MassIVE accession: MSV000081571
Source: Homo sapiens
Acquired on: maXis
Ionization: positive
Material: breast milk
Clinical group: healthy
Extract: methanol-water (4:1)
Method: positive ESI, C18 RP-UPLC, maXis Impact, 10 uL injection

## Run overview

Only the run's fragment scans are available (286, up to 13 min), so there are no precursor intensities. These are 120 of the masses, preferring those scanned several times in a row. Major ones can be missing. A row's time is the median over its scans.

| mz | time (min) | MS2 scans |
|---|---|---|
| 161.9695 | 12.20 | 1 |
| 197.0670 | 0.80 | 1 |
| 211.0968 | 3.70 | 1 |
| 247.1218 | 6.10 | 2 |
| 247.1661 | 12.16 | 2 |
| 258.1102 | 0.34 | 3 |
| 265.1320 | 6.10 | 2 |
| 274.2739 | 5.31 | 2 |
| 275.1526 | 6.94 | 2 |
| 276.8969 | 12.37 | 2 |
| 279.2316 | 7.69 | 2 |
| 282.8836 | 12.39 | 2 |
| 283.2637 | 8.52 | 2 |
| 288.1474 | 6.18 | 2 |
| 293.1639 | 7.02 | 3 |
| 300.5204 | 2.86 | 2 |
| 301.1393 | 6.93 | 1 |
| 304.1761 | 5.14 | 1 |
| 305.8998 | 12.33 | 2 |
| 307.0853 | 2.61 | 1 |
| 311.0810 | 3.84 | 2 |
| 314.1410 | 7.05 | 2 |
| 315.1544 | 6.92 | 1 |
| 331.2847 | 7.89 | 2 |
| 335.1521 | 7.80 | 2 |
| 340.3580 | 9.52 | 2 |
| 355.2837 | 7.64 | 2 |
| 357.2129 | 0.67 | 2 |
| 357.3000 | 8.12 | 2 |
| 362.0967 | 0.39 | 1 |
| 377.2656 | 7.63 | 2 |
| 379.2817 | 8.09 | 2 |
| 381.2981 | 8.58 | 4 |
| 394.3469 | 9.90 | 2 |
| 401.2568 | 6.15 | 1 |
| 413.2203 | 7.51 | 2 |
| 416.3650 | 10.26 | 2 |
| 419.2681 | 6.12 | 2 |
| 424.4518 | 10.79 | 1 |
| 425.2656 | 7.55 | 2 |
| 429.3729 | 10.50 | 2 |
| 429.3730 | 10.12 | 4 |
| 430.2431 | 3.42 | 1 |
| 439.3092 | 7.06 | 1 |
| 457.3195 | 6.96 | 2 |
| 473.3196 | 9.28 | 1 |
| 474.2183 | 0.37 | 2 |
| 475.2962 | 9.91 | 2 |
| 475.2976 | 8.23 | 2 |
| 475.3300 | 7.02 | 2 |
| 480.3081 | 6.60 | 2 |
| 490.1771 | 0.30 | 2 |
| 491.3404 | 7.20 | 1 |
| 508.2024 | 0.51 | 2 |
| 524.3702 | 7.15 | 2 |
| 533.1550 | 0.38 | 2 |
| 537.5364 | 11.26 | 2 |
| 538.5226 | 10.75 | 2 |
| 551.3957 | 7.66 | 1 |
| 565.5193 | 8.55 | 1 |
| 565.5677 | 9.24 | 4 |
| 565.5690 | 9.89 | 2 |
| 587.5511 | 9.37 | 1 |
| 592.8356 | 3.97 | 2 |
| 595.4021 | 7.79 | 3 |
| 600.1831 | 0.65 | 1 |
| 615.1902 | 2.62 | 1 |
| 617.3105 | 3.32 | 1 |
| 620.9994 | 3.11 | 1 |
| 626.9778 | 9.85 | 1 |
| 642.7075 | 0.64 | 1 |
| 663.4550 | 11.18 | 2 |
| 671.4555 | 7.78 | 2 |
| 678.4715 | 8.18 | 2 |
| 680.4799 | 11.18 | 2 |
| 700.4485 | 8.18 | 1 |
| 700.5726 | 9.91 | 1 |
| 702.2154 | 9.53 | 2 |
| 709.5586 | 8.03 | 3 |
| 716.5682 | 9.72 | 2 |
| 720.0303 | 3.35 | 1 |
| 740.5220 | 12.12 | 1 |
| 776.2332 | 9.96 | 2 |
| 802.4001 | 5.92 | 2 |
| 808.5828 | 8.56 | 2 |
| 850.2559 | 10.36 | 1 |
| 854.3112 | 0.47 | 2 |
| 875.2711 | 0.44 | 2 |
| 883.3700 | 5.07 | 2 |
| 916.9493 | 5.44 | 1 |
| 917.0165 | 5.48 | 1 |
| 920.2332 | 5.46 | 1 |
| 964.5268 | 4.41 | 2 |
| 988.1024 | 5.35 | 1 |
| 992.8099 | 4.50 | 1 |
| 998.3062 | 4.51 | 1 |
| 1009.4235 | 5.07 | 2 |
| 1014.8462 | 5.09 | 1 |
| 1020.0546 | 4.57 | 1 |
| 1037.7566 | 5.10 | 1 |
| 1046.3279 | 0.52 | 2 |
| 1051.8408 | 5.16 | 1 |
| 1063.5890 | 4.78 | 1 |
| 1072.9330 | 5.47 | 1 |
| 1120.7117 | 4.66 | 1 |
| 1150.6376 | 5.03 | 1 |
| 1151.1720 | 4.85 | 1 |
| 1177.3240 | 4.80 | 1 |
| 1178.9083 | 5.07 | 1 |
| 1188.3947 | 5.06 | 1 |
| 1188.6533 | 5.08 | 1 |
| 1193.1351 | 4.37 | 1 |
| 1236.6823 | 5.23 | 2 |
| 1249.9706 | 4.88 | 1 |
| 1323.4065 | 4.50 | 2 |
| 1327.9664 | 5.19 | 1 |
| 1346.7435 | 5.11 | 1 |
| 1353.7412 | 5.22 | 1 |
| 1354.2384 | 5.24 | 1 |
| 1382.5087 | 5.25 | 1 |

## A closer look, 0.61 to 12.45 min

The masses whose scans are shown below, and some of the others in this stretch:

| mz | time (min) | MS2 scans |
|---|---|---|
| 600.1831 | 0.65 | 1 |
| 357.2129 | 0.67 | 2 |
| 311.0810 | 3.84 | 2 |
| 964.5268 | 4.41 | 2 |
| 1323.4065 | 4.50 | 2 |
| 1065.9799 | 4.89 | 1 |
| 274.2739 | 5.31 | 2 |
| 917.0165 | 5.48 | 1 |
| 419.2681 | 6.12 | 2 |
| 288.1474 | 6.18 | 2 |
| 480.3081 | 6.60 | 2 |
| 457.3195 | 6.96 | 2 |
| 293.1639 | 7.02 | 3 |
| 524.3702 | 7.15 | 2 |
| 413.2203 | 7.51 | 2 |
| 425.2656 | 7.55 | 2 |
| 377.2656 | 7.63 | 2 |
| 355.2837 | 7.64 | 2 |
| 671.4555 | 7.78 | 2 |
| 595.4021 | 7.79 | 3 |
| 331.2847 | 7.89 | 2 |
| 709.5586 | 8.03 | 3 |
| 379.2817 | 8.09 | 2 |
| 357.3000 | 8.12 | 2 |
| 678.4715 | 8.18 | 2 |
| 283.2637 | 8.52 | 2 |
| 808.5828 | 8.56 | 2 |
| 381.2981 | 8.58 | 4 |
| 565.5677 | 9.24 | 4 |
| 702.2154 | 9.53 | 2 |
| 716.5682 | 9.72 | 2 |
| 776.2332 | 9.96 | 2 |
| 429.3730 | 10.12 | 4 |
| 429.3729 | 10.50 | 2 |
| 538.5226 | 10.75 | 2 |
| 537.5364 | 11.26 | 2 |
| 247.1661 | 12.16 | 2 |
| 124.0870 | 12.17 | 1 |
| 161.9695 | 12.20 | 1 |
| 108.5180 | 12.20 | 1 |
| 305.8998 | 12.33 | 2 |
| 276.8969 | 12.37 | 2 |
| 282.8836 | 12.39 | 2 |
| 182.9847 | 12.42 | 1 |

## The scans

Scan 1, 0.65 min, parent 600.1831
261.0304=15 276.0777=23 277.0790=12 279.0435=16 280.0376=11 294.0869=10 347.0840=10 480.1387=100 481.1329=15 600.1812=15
Neutral losses: C12H20O10 to 276.0777. Formula candidates: C26H35NO13P+, score 0.08. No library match.

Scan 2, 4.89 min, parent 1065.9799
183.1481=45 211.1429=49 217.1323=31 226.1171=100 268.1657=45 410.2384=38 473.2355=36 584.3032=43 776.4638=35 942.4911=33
No confident formula. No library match.

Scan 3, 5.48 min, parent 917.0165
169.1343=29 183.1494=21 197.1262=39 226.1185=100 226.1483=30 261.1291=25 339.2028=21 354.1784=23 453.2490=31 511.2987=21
Fragments with one fitting formula: 169.1343 C9H17N2O+. No confident formula. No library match.

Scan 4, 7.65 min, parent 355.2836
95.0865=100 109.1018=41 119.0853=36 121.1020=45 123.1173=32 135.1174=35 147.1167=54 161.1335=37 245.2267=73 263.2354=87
Ion C21H39O4+, likely [M+H]+ of C21H38O4; structure open. Likely class: Fatty Acyls.
Peaks:
- 245.2267 = C18H29+
- 147.1167 = C11H15+
- 135.1174 = C10H15+
- 123.1173 = C9H15+
- 121.1020 = C9H13+
- 119.0853 = C9H11+
- 109.1018 = C8H13+
- 95.0865 = C7H11+

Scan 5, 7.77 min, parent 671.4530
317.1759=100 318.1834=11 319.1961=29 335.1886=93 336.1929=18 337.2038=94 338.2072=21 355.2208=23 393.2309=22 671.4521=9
Formula candidates: C32H69N2O8P2+, score 0.10. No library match.

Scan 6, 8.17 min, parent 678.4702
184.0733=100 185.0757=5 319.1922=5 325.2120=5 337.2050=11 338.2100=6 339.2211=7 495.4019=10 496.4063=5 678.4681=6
Ion C35H69NO9P+, likely [M+H]+ of C35H68NO9P; structure open. Likely class: Glycerophospholipids.
Peaks:
- 678.4681 = C35H69NO9P+ precursor
- 495.4019 = C30H55O5+
- 337.2050 = C22H27NO2+•
- 325.2120 = C15H34O5P+
- 184.0733 = C5H15NO4P+

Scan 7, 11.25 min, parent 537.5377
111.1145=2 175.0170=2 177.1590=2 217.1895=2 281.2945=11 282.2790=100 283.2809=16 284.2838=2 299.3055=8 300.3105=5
Tentatively N-[2-(hexadecanoylamino)ethyl]hexadecanamide, CCCCCCCCCCCCCCCC(=O)NCCNC(=O)CCCCCCCCCCCCCCC or a related isomer (C34H68N2O2, [M+H]+). Likely class: Fatty Acyls.
Peaks:
- 299.3055 = C18H39N2O+
- 282.2790 = C18H36NO+
- 281.2945 = C18H37N2+

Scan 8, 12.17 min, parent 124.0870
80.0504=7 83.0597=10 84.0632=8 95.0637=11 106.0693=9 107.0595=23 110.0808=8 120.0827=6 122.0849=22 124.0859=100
The ion is C6H10N3+.

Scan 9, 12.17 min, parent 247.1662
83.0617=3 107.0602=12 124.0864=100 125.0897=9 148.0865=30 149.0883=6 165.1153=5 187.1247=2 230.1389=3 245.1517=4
Tentative composition C12H19N6+.
Peaks:
- 148.0865 = C8H10N3+ (loss of C4H9N3)
- 124.0864 = C6H10N3+
- 107.0602 = C6H7N2+

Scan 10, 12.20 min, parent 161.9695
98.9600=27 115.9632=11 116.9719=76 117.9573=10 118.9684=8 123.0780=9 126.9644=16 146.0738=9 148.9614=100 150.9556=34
Likely inorganic or metal-containing ion.

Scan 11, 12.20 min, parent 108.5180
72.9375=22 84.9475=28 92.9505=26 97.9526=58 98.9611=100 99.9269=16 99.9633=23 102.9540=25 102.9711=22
Likely inorganic or metal-containing ion.

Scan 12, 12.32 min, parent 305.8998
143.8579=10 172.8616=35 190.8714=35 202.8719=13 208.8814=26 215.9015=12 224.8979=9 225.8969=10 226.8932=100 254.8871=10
Likely inorganic or metal-containing ion.

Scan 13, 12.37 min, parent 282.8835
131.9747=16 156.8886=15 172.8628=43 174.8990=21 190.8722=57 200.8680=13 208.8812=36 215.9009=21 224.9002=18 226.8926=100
Likely inorganic or metal-containing ion.

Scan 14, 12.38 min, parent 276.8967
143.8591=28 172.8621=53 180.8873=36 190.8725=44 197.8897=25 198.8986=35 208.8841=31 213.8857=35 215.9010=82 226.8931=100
Likely inorganic or metal-containing ion.

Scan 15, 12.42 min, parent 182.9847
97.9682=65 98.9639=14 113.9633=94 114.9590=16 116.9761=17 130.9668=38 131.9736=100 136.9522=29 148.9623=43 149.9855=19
Likely inorganic or metal-containing ion.

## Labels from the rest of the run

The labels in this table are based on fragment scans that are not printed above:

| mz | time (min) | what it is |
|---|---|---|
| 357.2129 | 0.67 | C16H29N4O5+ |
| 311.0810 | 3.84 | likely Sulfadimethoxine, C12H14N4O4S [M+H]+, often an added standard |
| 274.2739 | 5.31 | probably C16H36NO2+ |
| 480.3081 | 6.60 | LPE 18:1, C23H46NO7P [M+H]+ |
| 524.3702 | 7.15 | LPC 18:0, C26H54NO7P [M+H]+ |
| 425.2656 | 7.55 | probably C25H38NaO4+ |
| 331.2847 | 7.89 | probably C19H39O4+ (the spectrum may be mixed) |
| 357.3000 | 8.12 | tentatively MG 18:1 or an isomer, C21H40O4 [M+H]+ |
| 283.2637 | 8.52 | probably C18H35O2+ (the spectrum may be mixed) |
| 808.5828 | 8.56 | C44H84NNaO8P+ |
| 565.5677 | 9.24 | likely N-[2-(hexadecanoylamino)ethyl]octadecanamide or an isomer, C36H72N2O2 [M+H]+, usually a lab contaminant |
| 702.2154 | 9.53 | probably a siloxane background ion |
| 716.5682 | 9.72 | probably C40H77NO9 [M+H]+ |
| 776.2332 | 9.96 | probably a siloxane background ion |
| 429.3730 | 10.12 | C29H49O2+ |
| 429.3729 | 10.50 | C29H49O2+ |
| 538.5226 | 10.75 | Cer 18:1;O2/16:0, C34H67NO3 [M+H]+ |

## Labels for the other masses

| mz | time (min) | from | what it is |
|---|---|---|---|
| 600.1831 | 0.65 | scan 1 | not assigned |
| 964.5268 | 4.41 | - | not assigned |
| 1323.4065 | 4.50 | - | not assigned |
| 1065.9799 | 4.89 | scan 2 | not assigned |
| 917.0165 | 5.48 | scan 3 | not assigned |
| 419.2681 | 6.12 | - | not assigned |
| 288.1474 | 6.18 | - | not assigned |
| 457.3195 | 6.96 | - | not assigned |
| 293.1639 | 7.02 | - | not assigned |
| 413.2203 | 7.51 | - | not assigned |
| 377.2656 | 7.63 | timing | probably [M+Na]+ of the molecule that gives 355.2837 (C21H38O4) |
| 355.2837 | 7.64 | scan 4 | probably C21H38O4 [M+H]+ |
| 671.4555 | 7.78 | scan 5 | not assigned |
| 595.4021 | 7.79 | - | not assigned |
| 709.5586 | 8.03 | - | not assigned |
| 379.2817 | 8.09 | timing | probably [M+Na]+ of the molecule that gives 357.3000 (tentatively MG 18:1 or an isomer) |
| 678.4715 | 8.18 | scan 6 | probably C35H68NO9P [M+H]+ |
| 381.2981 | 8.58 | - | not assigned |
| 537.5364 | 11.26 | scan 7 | tentatively N-[2-(hexadecanoylamino)ethyl]hexadecanamide or an isomer, C34H68N2O2 [M+H]+, usually a lab contaminant |
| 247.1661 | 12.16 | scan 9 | tentatively C12H19N6+ |
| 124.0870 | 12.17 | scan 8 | probably C6H10N3+ |
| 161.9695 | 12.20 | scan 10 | probably an inorganic or metal-containing ion |
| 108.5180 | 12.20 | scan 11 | probably an inorganic or metal-containing ion |
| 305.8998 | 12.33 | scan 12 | probably an inorganic or metal-containing ion |
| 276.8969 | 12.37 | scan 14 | probably an inorganic or metal-containing ion |
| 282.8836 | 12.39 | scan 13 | probably an inorganic or metal-containing ion |
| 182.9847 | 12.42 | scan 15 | probably an inorganic or metal-containing ion |

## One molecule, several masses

- At 7.64 min, 2 masses probably come from one molecule, C21H38O4: 355.2837 [M+H]+ and 377.2656 [M+Na]+.
- At 8.12 min, 2 masses probably come from one molecule, tentatively MG 18:1 or an isomer (C21H40O4): 357.3000 [M+H]+ and 379.2817 [M+Na]+.